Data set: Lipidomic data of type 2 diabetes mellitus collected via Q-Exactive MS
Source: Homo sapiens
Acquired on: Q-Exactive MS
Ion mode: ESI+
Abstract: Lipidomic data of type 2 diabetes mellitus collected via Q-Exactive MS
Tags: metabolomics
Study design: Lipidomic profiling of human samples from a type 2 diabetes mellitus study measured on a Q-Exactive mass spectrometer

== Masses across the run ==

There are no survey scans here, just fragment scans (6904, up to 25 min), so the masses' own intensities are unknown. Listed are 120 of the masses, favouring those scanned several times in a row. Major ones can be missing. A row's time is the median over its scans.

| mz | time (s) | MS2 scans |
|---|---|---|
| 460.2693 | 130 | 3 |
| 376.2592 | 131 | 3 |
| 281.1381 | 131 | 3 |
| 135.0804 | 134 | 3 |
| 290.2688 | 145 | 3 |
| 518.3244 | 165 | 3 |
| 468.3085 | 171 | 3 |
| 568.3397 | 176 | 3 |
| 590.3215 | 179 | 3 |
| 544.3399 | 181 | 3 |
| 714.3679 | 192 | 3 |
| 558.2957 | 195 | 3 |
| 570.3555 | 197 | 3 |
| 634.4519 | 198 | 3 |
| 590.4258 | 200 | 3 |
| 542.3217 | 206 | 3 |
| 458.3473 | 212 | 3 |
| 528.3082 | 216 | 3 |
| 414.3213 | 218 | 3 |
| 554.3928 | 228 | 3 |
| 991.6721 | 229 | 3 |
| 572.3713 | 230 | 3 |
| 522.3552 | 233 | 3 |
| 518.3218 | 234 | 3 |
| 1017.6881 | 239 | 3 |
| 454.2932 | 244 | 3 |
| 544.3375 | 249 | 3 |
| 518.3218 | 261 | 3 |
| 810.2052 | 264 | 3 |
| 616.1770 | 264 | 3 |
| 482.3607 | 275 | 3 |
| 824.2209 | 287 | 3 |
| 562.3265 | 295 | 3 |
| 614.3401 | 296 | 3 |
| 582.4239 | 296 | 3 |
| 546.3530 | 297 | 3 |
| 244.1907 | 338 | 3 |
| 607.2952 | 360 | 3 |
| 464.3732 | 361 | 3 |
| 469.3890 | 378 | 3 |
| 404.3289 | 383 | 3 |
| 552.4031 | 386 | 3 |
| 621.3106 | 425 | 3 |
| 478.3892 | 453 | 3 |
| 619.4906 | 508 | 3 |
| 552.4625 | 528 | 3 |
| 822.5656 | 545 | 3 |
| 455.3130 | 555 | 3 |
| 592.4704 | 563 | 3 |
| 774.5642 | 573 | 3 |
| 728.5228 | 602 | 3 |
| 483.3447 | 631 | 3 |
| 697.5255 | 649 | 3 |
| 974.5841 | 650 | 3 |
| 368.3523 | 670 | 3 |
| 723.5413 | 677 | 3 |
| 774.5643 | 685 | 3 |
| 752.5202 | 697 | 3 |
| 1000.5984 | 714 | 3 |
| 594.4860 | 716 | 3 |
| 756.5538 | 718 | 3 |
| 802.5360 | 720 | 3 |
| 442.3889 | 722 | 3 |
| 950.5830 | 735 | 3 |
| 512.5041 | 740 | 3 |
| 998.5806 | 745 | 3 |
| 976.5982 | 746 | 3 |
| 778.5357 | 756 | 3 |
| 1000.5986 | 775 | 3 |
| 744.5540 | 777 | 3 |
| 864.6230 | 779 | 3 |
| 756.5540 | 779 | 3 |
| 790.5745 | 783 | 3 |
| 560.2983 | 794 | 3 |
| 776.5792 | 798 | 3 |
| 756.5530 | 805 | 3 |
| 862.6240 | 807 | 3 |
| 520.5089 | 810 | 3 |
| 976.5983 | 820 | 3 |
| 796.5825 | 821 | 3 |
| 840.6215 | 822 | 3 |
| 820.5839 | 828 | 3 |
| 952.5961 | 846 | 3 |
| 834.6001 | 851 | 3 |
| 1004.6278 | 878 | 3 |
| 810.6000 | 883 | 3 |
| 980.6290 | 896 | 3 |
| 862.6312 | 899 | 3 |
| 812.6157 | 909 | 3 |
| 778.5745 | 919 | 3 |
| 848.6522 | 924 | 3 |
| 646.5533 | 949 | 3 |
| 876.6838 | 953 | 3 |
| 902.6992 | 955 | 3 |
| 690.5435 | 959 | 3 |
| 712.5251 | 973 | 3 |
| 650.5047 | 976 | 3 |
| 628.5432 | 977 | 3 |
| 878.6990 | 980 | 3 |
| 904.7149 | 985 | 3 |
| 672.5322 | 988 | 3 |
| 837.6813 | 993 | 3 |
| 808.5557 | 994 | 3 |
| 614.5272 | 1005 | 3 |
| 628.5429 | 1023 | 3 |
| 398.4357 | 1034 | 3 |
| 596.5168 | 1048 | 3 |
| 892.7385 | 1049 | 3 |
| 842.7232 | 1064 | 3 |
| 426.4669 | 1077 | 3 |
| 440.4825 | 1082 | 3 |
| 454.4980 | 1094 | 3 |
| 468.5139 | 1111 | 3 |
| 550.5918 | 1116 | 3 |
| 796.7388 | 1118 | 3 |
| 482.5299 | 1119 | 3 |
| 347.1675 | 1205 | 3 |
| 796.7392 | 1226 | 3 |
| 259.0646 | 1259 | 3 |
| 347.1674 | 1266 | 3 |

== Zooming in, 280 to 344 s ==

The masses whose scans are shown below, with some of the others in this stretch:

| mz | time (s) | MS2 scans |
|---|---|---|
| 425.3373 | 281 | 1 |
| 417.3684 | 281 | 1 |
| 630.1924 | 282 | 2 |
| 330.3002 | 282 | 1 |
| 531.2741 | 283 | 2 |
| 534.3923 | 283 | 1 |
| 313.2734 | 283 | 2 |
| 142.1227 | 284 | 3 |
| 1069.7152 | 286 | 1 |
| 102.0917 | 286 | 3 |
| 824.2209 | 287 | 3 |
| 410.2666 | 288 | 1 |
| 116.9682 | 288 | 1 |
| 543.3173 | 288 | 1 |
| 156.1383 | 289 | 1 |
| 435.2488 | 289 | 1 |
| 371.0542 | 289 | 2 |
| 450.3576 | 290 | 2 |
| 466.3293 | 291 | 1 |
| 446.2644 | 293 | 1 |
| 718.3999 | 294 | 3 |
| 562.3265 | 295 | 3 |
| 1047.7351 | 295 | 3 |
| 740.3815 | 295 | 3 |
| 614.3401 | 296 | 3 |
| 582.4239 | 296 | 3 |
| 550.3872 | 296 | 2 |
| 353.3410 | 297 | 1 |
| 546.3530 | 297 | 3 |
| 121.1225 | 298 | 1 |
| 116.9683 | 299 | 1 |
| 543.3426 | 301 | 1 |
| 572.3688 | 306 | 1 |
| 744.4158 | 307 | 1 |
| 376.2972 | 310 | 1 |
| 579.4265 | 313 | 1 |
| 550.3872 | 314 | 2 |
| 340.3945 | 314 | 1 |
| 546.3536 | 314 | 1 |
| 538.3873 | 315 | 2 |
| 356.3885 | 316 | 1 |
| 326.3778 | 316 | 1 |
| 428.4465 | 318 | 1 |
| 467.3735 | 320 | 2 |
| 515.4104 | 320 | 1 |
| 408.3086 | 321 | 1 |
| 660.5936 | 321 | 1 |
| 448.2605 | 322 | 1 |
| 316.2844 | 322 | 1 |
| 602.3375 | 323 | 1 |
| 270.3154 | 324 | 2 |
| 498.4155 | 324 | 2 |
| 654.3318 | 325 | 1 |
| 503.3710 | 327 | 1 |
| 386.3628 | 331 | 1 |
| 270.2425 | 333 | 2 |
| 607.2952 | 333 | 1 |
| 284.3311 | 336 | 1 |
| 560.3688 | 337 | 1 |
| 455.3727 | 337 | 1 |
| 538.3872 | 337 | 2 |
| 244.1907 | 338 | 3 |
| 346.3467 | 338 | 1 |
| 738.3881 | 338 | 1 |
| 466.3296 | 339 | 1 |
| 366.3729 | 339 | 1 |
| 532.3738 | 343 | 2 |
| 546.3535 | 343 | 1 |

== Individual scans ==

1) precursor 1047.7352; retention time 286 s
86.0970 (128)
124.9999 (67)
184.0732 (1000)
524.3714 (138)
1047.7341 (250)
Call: Tentative composition C52H109N2O14P2+.
Fragment ions: 86.0970 C5H12N+ | 124.9999 C2H6O4P+ | 184.0732 C5H15NO4P+ | 1047.7341 C52H109N2O14P2+ precursor

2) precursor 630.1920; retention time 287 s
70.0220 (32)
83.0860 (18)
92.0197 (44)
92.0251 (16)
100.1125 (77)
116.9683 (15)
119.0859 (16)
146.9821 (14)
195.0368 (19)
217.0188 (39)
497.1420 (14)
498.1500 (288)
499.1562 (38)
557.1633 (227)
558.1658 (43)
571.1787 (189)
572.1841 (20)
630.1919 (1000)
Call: Losses from the precursor: C5H8O4 to 498.1500. Small ions: 119.0859 C9H11+, 100.1125 C6H14N+, 83.0860 C6H11+. Formula: undetermined. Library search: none.

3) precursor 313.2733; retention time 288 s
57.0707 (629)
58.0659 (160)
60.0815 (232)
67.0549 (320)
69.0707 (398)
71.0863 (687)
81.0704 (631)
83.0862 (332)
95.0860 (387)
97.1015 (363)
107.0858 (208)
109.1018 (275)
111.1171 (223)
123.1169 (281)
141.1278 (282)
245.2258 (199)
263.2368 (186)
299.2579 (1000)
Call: Ion C19H37O3+, likely [M+H]+ of C19H36O3; structure open. Class: Fatty Acyls.
Ranked candidates for C19H36O3 [M+H]+: 0.27 Methyl 10-oxooctadecanoate, CCCCCCCCC(=O)CCCCCCCCC(=O)OC | 0.73 other
Fragment ions: 57.0707 C4H9+ | 67.0549 C5H7+ | 69.0707 C5H9+ | 71.0863 C5H11+ | 81.0704 C6H9+ | 83.0862 C6H11+ | 95.0860 C7H11+ | 97.1015 C7H13+ | 107.0858 C8H11+ | 109.1018 C8H13+ | 111.1171 C8H15+ | 123.1169 C9H15+ (loss of C10H22O3) | 141.1278 C9H17O+ (loss of C10H20O2) | 263.2368 C18H31O+

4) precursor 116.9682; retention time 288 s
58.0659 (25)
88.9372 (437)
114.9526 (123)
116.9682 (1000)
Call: Likely inorganic or metal-containing ion.

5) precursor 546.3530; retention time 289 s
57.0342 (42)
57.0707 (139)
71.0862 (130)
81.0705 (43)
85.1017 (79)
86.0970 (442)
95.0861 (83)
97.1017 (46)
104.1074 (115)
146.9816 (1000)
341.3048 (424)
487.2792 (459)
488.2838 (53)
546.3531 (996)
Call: Ion C26H54NNaO7P+, likely [M+Na]+ of C26H54NO7P; structure open.
Fragment ions: 57.0342 C3H5O+ | 57.0707 C4H9+ | 71.0862 C5H11+ | 81.0705 C6H9+ | 85.1017 C6H13+ | 86.0970 C5H12N+ | 95.0861 C7H11+ | 97.1017 C7H13+ | 104.1074 C5H14NO+ | 146.9816 C2H5NaO4P+ | 546.3531 C26H54NNaO7P+ precursor

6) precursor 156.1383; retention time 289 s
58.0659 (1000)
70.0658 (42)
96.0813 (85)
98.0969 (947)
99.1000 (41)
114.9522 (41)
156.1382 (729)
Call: [M+H]+ of C9H17NO; best candidate, uncertain: Triacetonamine, CC1(C)CC(=O)CC(C)(C)N1.
Ranked candidates for C9H17NO [M+H]+: 0.66 Triacetonamine, CC1(C)CC(=O)CC(C)(C)N1 | 0.34 other
Fragment ions: 58.0659 C3H8N+ (loss of C6H10O) | 70.0658 C4H8N+ (loss of C5H10O) | 96.0813 C6H10N+ (loss of C3H8O) | 98.0969 C6H12N+ (loss of C3H6O) | 156.1382 C9H18NO+ precursor

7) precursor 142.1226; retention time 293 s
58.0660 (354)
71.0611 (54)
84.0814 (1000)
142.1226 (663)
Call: Ion C8H16NO+, likely [M+H]+ of C8H15NO; structure open.
Fragment ions: 58.0660 C3H8N+ (loss of C5H8O) | 84.0814 C5H10N+ (loss of C3H6O) | 142.1226 C8H16NO+ precursor

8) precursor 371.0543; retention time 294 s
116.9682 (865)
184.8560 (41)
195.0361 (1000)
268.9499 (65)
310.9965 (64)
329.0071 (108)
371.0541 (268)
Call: Likely metal adduct ion.

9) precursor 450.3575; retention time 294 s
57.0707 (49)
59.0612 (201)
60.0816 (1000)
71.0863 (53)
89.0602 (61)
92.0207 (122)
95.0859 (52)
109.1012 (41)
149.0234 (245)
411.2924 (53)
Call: Small ions: 149.0234 C8H5O3+, 95.0859 C7H11+, 89.0602 C4H9O2+, 71.0863 C5H11+. Commonly read as 149.0234 (phthalate), though other structures fit. Formula: undetermined. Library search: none.

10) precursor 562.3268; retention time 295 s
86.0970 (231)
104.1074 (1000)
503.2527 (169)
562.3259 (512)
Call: Elutes with scan 5, and together they fit one molecule, C26H54NO7P, as [M+Na]+ there and [M+K]+ here. A weak lead: LPC 18:0, C26H54NO7P, [M+K]+.
Fragment ions: 86.0970 C5H12N+ | 104.1074 C5H14NO+ | 562.3259 C26H54KNO7P+ precursor

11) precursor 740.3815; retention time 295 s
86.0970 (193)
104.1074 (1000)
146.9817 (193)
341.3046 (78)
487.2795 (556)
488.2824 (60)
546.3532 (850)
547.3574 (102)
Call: Small ions: 104.1074 C5H14NO+, 86.0970 C5H12N+. Commonly read as 104.1074 (choline), 86.0970 (leucine or isoleucine immonium), though other structures fit. Formula: undetermined. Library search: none.

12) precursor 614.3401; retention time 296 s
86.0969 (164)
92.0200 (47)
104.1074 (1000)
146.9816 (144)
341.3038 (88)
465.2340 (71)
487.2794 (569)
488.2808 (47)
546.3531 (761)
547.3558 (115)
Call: Small ions: 104.1074 C5H14NO+, 86.0969 C5H12N+. Commonly read as 104.1074 (choline), 86.0969 (leucine or isoleucine immonium), though other structures fit. Formula: undetermined. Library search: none.

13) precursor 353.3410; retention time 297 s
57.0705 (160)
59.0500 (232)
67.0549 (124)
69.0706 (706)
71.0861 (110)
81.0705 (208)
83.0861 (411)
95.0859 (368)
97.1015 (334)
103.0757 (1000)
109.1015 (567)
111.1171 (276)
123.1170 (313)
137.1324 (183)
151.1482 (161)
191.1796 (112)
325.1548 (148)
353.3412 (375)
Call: Ion C23H45O2+, likely [M+H]+ of C23H44O2; structure open.
Fragment ions: 57.0705 C4H9+ | 59.0500 C3H7O+ | 67.0549 C5H7+ | 69.0706 C5H9+ | 71.0861 C5H11+ | 81.0705 C6H9+ | 83.0861 C6H11+ | 95.0859 C7H11+ | 97.1015 C7H13+ | 103.0757 C5H11O2+ | 109.1015 C8H13+ | 111.1171 C8H15+ | 123.1170 C9H15+ | 137.1324 C10H17+ | 151.1482 C11H19+ | 191.1796 C14H23+ | 353.3412 C23H45O2+ precursor

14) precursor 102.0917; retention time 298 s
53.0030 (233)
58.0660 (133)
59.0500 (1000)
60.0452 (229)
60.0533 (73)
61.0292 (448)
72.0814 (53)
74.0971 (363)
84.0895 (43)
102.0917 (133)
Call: Tentative composition C5H12NO+.
Fragment ions: 58.0660 C3H8N+ (loss of C2H4O) | 59.0500 C3H7O+ (loss of C2H5N) | 60.0452 C2H6NO+ (loss of C3H6) | 72.0814 C4H10N+ (loss of CH2O) | 74.0971 C4H12N+ (loss of CO) | 102.0917 C5H12NO+ precursor

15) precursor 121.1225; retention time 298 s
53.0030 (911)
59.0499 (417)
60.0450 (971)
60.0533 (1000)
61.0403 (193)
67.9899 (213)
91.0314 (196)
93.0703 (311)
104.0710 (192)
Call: Formula: undetermined. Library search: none.

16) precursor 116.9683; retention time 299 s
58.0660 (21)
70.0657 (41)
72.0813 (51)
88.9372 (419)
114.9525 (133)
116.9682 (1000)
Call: Likely inorganic or metal-containing ion.

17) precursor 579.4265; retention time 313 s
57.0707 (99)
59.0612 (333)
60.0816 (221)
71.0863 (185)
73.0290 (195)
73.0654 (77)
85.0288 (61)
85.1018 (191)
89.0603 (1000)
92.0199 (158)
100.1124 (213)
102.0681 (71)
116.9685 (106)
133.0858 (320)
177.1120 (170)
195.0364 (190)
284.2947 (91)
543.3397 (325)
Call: Small ions: 100.1124 C6H14N+, 89.0603 C4H9O2+, 85.1018 C6H13+, 85.0288 C4H5O2+, 73.0654 C4H9O+, 73.0290 C3H5O2+. Commonly read as 89.0603 (polyethylene glycol unit), though other structures fit. Formula: undetermined. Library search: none.

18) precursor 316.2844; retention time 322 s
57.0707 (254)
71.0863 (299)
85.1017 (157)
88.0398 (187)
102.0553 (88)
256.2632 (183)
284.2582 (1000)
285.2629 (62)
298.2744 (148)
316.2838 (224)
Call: Ion C18H38NO3+, likely [M+H]+ of C18H37NO3; structure open.

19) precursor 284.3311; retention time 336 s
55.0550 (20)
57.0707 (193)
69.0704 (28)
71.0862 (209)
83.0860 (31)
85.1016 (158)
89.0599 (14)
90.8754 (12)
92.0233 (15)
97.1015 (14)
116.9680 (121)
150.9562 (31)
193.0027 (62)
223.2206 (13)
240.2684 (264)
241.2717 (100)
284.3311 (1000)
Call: Ion formula C19H42N+; adduct and structure open.
Fragment ions: 55.0550 C4H7+ | 57.0707 C4H9+ | 69.0704 C5H9+ | 71.0862 C5H11+ | 83.0860 C6H11+ | 85.1016 C6H13+ (loss of C13H29N) | 97.1015 C7H13+ | 240.2684 C16H34N+ (loss of C3H8) | 284.3311 C19H42N+ precursor

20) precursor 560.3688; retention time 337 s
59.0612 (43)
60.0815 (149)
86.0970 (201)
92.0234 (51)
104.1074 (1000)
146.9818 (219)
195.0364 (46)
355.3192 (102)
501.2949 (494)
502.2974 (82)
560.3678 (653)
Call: Likely the lipid LPC 19:0 (C27H56NO7P, [M+Na]+).
Fragment ions: 60.0815 C3H10N+ | 86.0970 C5H12N+ | 104.1074 C5H14NO+ | 146.9818 C2H5NaO4P+ | 560.3678 C27H56NNaO7P+ precursor

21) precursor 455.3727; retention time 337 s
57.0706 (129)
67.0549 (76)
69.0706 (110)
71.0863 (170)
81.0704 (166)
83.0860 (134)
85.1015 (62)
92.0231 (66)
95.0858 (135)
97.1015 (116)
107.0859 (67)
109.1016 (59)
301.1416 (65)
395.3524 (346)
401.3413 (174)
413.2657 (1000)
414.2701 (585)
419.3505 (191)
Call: Losses from the precursor: 3 H2O to 401.3413, C2H4O2 to 395.3524. Small ions: 109.1016 C8H13+, 107.0859 C8H11+, 97.1015 C7H13+, 95.0858 C7H11+, 85.1015 C6H13+, 83.0860 C6H11+, 81.0704 C6H9+, 71.0863 C5H11+, 69.0706 C5H9+, 67.0549 C5H7+. Formula: undetermined. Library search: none.

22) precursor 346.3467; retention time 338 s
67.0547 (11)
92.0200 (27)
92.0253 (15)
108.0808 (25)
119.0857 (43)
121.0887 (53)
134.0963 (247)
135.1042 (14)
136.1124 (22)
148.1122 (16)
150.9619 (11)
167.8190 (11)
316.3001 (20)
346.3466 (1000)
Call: Ion formula C24H44N+; adduct and structure open.
Fragment ions: 67.0547 C5H7+ | 108.0808 C7H10N+ | 119.0857 C9H11+ | 121.0887 C8H11N+• | 134.0963 C9H12N+ | 136.1124 C9H14N+ | 148.1122 C10H14N+ (loss of C14H30) | 316.3001 C22H38N+ (loss of C2H6) | 346.3466 C24H44N+ precursor

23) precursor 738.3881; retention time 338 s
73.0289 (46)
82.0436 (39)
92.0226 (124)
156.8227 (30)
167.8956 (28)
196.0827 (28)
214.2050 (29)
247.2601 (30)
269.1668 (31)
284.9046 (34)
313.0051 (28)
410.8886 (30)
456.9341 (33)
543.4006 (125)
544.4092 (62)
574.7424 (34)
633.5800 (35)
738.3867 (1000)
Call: [M+K]+ of C42H57N3O6; best candidate, uncertain: Antioxidant TH-1790, Cc1cc(C(C)(C)C)c(O)c(C)c1Cn1c(=O)n(Cc2c(C)cc(C(C)(C)C)c(O)c2C)c(=O)n(Cc2c(C)cc(C(C)(C)C)c(O)c2C)c1=O. This ion alone may not settle the call.
Fragment ions: 73.0289 C3H5O2+ | 196.0827 C6H14NO6+ | 269.1668 C17H26K+ | 543.4006 C41H51+ (loss of CH6KN3O6) | 544.4092 C41H52+• | 738.3867 C42H57KN3O6+ precursor

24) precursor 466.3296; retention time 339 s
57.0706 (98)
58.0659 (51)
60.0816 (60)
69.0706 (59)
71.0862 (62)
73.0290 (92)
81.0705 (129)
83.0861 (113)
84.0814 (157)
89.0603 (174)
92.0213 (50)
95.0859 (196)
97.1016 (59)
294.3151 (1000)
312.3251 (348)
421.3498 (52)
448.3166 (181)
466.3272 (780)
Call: Small ions: 97.1016 C7H13+, 95.0859 C7H11+, 89.0603 C4H9O2+, 84.0814 C5H10N+, 83.0861 C6H11+, 81.0705 C6H9+, 73.0290 C3H5O2+, 71.0862 C5H11+, 69.0706 C5H9+. Commonly read as 89.0603 (polyethylene glycol unit), 84.0814 (lysine or pipecolate immonium), though other structures fit. Formula: undetermined. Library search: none.

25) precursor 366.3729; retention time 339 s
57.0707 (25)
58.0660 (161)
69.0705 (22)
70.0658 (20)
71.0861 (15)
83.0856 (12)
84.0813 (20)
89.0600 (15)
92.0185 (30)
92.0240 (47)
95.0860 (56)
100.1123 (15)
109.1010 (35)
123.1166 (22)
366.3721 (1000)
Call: Ion C24H48NO+, likely [M+H]+ of C24H47NO; structure open.
Fragment ions: 57.0707 C4H9+ | 58.0660 C3H8N+ | 69.0705 C5H9+ | 70.0658 C4H8N+ | 71.0861 C5H11+ | 83.0856 C6H11+ | 84.0813 C5H10N+ | 95.0860 C7H11+ | 100.1123 C6H14N+ | 109.1010 C8H13+ | 123.1166 C9H15+ | 366.3721 C24H48NO+ precursor

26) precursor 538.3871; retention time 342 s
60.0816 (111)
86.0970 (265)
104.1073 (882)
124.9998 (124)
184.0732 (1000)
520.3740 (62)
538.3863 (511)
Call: Elutes with scan 20, and the two masses fit one molecule, C27H56NO7P, as [M+Na]+ there and [M+H]+ here. [M+H]+ of LPC 19:0, C27H56NO7P (rule-based lipid annotation). Branching and the place of the chain on the backbone are not determined.
Fragment ions: 60.0816 C3H10N+ | 86.0970 C5H12N+ | 104.1073 C5H14NO+ | 124.9998 C2H6O4P+ | 184.0732 C5H15NO4P+ | 538.3863 C27H57NO7P+ precursor

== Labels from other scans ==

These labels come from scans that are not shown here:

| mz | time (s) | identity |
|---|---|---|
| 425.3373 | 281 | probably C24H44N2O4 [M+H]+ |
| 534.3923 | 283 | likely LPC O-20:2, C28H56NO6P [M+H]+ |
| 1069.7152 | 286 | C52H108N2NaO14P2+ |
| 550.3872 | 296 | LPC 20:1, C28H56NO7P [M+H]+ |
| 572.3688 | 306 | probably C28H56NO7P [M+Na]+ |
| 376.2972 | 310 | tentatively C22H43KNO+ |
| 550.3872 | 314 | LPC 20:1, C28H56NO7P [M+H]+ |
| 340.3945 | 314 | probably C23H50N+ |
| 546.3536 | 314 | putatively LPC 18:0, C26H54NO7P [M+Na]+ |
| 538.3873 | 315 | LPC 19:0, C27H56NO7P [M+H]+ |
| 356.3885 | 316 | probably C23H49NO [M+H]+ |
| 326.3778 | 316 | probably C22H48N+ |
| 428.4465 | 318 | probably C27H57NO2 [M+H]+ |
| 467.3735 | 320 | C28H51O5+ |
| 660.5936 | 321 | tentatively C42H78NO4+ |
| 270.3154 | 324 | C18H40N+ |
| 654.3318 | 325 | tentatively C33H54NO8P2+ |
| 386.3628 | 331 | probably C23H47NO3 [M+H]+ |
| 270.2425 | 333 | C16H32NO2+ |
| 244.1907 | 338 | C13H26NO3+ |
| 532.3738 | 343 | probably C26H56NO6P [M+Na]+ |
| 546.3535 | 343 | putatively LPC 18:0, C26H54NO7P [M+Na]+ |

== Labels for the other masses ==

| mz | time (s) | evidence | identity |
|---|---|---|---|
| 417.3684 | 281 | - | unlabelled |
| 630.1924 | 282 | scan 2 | unlabelled |
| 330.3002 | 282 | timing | probably [M+NH4]+ of the molecule that gives 313.2734 (C19H36O3) |
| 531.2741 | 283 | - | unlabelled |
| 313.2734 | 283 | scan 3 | probably C19H36O3 [M+H]+ |
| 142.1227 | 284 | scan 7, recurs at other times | probably C8H15NO [M+H]+ (perhaps background, or a peak's tail) |
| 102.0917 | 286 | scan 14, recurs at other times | tentatively C5H12NO+ (perhaps background, or a peak's tail) |
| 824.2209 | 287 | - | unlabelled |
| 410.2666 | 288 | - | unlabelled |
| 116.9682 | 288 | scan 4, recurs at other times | probably an inorganic or metal-containing ion (perhaps background, or a peak's tail) |
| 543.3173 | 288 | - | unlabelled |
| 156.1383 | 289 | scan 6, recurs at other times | tentatively Triacetonamine, C9H17NO [M+H]+, usually a lab contaminant (perhaps background, or a peak's tail) |
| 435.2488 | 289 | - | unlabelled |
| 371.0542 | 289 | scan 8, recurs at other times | probably a metal adduct ion (perhaps background, or a peak's tail) |
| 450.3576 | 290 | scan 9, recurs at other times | unlabelled (perhaps background, or a peak's tail) |
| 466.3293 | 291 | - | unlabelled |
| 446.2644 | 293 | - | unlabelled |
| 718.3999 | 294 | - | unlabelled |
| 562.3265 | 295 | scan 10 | tentatively LPC 18:0, C26H54NO7P [M+K]+ |
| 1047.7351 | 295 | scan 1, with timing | probably [2M+H]+ of the molecule that gives 562.3265 (tentatively LPC 18:0) |
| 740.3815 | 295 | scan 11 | unlabelled |
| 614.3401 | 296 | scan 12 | unlabelled |
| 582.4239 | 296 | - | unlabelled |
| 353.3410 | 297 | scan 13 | probably C23H44O2 [M+H]+ |
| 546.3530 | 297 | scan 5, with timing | probably [M+Na]+ of the molecule that gives 562.3265 (tentatively LPC 18:0) |
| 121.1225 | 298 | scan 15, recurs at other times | unlabelled (perhaps background, or a peak's tail) |
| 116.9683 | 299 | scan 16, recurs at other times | probably an inorganic or metal-containing ion (perhaps background, or a peak's tail) |
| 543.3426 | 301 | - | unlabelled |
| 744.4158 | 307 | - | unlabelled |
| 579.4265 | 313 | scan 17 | unlabelled |
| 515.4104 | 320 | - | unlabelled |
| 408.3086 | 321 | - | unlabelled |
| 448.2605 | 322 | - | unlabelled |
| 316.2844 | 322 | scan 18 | probably C18H37NO3 [M+H]+ |
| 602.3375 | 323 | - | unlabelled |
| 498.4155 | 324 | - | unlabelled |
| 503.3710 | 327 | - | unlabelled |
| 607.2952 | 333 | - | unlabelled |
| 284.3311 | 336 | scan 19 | C19H42N+ |
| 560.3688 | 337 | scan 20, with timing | probably [M+Na]+ of the molecule that gives 538.3872 (LPC 19:0) |
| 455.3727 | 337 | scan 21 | unlabelled |
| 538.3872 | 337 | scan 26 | LPC 19:0, C27H56NO7P [M+H]+ |
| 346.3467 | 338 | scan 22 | C24H44N+ |
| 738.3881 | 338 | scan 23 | tentatively Antioxidant TH-1790, C42H57N3O6 [M+K]+, usually a lab contaminant |
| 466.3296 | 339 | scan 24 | unlabelled |
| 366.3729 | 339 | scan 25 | probably C24H47NO [M+H]+ |

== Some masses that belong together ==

- At 283 s, 2 masses probably come from one molecule, C19H36O3: 313.2734 [M+H]+ and 330.3002 [M+NH4]+.
- At 295 s, 3 masses probably come from one molecule, tentatively LPC 18:0 (C26H54NO7P): 562.3265 [M+K]+, 546.3530 [M+Na]+ and 1047.7351 [2M+H]+.
- At 337 s, 2 masses probably come from one molecule, LPC 19:0 (C27H56NO7P): 538.3872 [M+H]+ and 560.3688 [M+Na]+.